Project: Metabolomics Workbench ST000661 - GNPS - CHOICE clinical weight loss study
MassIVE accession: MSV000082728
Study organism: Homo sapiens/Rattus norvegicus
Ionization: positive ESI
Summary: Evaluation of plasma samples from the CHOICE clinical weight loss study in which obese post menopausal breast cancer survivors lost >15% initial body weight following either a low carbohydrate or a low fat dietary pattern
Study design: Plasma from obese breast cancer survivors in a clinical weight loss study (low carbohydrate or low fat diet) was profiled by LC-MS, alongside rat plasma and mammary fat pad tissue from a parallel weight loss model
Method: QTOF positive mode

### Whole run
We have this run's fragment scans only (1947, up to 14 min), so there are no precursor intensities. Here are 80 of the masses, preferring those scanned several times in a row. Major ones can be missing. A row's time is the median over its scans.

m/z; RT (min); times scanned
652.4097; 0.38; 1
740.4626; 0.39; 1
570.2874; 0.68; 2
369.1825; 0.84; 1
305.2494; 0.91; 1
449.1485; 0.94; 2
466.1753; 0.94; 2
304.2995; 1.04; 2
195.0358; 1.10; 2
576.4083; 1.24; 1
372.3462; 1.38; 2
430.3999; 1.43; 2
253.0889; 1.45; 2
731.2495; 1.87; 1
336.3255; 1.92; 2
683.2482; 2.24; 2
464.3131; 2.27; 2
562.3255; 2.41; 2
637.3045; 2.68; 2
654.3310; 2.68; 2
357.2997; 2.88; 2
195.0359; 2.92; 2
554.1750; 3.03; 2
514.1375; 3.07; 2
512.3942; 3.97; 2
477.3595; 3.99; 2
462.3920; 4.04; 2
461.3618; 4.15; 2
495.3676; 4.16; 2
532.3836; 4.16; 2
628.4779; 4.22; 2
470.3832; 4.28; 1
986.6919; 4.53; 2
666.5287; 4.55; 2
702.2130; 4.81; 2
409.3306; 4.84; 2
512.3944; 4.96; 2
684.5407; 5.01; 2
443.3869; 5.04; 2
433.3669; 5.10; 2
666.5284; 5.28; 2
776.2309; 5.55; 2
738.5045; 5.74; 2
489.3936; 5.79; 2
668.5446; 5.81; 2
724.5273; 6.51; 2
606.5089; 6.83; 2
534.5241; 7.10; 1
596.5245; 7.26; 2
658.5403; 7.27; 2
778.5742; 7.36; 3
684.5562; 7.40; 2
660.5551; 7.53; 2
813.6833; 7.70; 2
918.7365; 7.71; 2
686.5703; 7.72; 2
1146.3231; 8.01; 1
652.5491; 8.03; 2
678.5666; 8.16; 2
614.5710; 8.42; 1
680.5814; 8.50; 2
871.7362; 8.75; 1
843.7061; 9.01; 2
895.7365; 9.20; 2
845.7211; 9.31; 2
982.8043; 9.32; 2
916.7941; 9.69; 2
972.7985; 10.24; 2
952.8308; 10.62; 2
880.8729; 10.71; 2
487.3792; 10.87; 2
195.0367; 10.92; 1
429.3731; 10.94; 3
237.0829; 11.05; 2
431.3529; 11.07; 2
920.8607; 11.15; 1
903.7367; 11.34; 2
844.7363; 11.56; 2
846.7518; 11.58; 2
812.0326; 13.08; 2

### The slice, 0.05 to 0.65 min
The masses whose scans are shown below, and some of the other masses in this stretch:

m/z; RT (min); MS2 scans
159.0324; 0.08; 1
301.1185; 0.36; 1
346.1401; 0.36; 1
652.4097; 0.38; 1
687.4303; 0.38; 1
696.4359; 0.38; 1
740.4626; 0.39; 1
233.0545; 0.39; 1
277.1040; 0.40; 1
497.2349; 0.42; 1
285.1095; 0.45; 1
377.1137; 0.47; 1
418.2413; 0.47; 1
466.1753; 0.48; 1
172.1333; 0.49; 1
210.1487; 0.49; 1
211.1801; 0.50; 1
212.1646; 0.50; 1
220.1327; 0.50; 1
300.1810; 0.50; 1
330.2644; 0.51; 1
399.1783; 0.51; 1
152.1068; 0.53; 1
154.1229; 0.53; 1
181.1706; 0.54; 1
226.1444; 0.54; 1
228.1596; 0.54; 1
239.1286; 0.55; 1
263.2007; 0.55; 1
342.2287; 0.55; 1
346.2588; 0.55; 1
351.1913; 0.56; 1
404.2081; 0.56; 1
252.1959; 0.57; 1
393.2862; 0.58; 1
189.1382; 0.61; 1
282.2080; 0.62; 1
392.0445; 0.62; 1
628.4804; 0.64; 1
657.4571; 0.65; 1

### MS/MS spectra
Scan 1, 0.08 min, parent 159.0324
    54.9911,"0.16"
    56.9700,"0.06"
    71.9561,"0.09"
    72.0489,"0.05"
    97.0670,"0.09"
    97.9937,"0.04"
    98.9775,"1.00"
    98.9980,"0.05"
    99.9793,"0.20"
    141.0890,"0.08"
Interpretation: Likely inorganic or metal-containing ion.

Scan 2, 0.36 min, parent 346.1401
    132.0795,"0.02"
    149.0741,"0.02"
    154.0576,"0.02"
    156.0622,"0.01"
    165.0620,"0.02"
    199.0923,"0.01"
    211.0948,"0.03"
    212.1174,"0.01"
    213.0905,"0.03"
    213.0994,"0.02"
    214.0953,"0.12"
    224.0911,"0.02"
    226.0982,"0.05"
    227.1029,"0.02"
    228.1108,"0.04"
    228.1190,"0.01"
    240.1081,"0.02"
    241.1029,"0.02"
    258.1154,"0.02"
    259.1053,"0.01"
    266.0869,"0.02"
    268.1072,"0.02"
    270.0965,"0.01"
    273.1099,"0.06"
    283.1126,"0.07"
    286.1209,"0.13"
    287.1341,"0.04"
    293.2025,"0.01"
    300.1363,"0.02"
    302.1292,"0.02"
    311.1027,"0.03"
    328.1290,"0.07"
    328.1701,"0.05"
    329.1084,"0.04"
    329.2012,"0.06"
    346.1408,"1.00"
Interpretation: Precursor loses CH2O2 to 300.1363, C2H4O2 to 286.1209. Formula candidates: C17H20N3O5+, score 0.39.

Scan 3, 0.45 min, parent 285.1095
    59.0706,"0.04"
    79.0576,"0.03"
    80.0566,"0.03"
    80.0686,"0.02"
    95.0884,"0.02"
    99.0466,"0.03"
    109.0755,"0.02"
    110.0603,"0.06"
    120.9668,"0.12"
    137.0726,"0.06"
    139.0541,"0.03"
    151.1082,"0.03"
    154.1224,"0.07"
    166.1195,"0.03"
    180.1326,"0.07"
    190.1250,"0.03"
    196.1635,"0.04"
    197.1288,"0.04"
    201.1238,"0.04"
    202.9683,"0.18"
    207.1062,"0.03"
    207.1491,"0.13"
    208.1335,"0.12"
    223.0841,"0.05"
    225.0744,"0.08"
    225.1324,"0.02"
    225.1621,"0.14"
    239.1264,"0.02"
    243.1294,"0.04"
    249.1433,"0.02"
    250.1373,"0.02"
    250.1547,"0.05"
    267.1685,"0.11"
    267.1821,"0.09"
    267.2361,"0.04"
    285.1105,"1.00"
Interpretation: Low-mass fragments fit 109.0755 C6H9N2+.

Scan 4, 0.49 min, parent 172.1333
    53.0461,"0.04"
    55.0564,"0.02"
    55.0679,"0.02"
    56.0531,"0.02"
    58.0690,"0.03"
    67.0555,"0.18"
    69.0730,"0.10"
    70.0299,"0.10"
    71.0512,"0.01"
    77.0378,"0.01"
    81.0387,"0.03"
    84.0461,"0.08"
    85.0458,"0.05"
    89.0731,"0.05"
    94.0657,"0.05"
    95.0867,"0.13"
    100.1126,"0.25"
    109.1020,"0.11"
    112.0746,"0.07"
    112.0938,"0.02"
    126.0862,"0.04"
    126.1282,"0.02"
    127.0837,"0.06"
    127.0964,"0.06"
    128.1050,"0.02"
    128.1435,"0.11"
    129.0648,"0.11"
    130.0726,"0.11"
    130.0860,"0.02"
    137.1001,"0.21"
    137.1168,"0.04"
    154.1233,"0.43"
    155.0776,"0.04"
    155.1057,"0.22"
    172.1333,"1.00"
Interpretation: Likely formula C9H17NO2 ([M+H]+, ion C9H18NO2+).

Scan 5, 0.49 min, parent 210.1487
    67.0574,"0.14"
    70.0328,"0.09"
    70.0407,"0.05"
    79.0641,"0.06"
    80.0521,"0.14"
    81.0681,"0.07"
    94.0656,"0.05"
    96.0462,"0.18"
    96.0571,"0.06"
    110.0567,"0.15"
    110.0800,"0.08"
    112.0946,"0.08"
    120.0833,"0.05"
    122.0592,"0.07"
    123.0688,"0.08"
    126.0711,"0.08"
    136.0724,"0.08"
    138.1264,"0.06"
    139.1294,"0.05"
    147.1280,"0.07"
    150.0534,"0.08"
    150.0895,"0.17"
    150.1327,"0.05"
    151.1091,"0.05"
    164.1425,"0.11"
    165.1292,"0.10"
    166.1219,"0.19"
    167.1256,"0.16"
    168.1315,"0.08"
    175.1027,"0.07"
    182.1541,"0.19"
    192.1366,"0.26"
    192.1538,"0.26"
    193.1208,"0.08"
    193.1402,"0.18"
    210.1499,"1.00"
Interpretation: Composition C12H20NO2+; not identified further.

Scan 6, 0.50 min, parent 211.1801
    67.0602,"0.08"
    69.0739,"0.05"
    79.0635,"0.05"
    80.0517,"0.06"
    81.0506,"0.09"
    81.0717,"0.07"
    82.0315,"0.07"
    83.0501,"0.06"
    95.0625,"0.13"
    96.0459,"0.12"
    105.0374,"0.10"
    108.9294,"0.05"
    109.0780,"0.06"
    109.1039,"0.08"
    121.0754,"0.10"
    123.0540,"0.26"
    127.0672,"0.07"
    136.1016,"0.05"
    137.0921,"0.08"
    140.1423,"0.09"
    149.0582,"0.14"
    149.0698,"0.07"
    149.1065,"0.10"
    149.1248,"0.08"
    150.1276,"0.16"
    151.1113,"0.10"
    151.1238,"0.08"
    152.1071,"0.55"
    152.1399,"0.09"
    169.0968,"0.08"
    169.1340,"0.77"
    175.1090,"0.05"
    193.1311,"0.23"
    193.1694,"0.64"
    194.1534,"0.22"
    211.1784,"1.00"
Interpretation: Precursor loses NH3 to 194.1534, H2O to 193.1694, C3H6 to 169.1340, C3H9N to 152.1071. Formula candidates: C12H23N2O+, score 0.92. The first would be C12H22N2O as [M+H]+. Under C12H23N2O+: assigned ions: 194.1534 C12H20NO+, 193.1694 C12H21N2+, 169.1340 C9H17N2O+, 152.1071 C9H14NO+, 151.1238 C9H15N2+, 151.1113 C10H15O+, 150.1276 C10H16N+, 83.0501 C5H7O+.

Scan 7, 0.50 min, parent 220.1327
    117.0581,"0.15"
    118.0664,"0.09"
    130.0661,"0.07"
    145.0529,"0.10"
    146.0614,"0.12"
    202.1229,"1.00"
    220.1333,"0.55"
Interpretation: Likely formula C13H17NO2 ([M+H]+, ion C13H18NO2+).
Peak formulas, by exact mass:
  117.0581: C8H7N+•
  118.0664: C8H8N+ loss of C5H10O2
  130.0661: C9H8N+ loss of C4H10O2
  146.0614: C9H8NO+ loss of C4H10O
  202.1229: C13H16NO+ loss of H2O
  220.1333: precursor

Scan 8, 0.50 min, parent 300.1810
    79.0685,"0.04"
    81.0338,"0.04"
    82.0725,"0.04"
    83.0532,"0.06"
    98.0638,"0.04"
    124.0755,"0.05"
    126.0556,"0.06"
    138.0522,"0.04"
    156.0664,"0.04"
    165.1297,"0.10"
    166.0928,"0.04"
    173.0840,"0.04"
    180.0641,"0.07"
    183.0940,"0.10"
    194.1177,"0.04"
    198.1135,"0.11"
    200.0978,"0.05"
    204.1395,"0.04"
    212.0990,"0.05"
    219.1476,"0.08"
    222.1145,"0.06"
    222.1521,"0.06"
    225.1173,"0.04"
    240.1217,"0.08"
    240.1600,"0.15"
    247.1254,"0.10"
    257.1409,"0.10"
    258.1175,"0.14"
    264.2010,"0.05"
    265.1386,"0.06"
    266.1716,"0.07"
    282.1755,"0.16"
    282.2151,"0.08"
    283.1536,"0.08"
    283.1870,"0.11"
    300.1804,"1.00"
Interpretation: Precursor loses C2H4O2 to 240.1600. Low-mass fragments fit 156.0664 C7H10NO3+, 126.0556 C6H8NO2+.

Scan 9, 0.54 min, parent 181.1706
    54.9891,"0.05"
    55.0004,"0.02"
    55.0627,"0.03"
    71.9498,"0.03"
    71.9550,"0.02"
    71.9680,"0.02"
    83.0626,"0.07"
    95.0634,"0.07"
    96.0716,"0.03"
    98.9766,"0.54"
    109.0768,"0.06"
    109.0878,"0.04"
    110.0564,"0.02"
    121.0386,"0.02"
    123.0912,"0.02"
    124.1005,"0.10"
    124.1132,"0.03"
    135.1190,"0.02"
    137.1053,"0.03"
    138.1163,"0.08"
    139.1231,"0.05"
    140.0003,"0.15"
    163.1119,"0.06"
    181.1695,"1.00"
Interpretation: Best ion formula, uncertain: C11H21N2+. This spectrum alone may not be enough to confirm it.

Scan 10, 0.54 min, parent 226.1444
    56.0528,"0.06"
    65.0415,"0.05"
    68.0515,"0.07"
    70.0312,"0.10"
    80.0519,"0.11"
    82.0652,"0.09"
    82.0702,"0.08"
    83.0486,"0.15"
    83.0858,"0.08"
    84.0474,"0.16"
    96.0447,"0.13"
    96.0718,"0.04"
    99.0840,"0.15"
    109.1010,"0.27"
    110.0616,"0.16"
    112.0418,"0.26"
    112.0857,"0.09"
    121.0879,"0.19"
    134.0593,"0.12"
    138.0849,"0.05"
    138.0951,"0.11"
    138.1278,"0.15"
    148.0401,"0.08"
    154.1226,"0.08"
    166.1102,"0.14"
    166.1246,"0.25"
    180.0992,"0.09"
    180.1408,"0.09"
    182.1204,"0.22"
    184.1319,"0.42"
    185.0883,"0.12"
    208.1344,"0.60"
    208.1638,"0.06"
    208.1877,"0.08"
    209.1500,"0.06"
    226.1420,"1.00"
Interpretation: Precursor loses H2O to 208.1344, CH2O2 to 180.1408, C2H4O2 to 166.1246. Low-mass fragments fit 138.1278 C9H16N+, 109.1010 C8H13+, 83.0858 C6H11+, 82.0652 C5H8N+.

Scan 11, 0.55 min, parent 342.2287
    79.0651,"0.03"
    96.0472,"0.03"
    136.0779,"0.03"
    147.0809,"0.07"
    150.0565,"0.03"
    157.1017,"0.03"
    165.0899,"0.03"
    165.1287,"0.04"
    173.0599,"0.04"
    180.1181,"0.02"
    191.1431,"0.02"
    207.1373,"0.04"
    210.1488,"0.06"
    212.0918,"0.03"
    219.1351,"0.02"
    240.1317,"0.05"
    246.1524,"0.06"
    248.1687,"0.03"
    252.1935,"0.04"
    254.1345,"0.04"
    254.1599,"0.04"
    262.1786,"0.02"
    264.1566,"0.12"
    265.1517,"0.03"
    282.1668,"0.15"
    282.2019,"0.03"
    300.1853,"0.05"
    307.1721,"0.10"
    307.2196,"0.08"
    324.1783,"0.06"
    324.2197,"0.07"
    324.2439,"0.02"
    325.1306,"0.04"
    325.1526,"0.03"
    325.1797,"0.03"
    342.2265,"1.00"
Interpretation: Precursor loses H2O to 324.2197. Low-mass fragments fit 165.1287 C11H17O+.

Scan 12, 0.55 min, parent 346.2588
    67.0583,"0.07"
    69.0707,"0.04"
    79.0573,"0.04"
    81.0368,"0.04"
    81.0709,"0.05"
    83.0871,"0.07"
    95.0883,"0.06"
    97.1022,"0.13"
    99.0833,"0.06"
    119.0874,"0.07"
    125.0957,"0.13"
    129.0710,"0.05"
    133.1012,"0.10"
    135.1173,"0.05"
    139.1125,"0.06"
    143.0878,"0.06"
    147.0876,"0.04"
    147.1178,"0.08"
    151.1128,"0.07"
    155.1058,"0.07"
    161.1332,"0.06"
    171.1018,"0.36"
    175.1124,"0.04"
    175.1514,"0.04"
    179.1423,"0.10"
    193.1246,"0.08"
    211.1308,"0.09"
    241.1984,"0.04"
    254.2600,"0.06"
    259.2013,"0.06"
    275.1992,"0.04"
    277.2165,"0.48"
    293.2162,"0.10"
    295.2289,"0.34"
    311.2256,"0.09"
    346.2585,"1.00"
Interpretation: Best ion formula, uncertain: C18H36NO5+. This spectrum alone may not be enough to confirm it.

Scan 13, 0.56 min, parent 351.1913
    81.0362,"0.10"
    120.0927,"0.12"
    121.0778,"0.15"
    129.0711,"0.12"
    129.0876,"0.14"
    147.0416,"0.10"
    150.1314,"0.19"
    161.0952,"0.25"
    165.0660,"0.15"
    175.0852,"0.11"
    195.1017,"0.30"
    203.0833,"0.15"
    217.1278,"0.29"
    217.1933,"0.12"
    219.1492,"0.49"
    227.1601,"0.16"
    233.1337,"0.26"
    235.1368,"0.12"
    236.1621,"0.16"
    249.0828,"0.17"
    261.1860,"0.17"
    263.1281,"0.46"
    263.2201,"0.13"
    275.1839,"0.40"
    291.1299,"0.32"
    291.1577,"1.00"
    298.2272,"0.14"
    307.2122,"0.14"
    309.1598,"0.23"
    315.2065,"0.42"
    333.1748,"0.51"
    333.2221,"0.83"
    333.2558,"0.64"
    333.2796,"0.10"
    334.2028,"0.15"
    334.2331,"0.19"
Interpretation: Precursor loses C5H8O4 to 219.1492. Low-mass fragments fit 129.0711 C10H9+.

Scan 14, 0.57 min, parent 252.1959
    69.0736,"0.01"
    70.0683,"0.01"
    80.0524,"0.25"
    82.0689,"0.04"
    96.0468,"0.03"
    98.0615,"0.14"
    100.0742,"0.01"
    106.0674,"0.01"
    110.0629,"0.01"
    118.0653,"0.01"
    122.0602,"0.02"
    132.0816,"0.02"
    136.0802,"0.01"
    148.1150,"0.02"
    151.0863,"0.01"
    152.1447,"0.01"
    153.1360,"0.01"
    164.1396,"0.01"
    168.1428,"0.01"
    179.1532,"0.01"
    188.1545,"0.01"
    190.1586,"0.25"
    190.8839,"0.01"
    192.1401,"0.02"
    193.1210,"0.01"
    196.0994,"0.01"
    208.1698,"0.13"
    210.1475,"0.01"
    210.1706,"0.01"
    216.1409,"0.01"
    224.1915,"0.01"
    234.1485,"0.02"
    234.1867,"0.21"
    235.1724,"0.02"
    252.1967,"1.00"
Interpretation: Composition C15H26NO2+; not identified further.
Peak formulas, by exact mass:
  122.0602: C7H8NO+ loss of C8H18O
  132.0816: C9H10N+
  152.1447: C10H18N+ loss of C5H8O2
  190.1586: C13H20N+ loss of C2H6O2
  208.1698: C13H22NO+ loss of C2H4O
  234.1867: C15H24NO+ loss of H2O
  252.1967: precursor

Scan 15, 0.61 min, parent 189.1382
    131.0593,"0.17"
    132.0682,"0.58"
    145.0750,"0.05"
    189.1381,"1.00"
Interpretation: Best ion formula, uncertain: C12H17N2+. This spectrum alone may not be enough to confirm it.
Peak formulas, by exact mass:
  132.0682: C8H8N2+•
  189.1381: precursor
Ranked candidates for C12H16N2 [M+H]+:
  2-pentyl-1H-benzimidazole, CCCCCc1nc2ccccc2[nH]1 16%
  2-(3-methylbutyl)-1H-benzimidazole, CC(C)CCc1nc2ccccc2[nH]1 3%
  none of these 81%

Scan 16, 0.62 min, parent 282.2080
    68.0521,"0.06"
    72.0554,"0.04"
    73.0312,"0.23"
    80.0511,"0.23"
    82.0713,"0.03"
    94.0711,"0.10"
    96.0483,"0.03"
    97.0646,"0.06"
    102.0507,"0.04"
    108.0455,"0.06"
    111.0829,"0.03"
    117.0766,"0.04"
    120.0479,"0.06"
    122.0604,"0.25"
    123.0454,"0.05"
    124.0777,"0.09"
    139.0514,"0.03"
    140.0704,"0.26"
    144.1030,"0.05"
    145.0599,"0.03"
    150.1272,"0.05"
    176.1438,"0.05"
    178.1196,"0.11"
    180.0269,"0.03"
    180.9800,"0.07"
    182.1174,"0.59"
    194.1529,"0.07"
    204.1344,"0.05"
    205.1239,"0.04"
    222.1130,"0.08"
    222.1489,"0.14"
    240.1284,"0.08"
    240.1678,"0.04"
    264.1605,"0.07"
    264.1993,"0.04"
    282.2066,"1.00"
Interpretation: Low-mass fragments fit 144.1030 C7H14NO2+, 108.0455 C6H6NO+, 72.0554 C2H6N3+.

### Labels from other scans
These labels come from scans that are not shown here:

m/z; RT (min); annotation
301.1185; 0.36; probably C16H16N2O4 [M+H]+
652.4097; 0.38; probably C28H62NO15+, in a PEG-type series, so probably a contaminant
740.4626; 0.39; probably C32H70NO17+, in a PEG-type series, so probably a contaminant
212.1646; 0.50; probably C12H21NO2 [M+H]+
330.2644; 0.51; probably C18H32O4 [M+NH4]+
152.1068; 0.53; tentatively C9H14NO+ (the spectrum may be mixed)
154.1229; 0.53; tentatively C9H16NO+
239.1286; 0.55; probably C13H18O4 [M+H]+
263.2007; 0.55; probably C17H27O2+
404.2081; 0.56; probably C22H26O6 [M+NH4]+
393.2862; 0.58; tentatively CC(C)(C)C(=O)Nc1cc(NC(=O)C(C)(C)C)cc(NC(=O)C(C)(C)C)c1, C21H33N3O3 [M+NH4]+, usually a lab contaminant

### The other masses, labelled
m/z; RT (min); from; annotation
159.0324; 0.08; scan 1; probably an inorganic or metal-containing ion
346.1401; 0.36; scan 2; unknown
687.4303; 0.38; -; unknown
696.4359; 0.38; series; probably an ethoxylated polymer, one of a series with steps of C2H4O
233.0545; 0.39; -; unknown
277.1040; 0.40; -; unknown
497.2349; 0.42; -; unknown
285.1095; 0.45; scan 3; unknown
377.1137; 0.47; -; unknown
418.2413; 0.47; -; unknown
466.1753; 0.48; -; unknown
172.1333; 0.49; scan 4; probably C9H17NO2 [M+H]+
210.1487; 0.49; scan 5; probably C12H20NO2+
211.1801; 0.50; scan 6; unknown
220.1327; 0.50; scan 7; probably C13H17NO2 [M+H]+
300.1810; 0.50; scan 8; unknown
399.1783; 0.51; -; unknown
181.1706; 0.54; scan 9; tentatively C11H21N2+
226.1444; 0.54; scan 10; unknown
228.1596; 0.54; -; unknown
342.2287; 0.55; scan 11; unknown
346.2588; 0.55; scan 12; tentatively C18H36NO5+
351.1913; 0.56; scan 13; unknown
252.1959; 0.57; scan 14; C15H26NO2+
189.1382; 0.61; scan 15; tentatively C12H17N2+
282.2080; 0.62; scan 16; unknown
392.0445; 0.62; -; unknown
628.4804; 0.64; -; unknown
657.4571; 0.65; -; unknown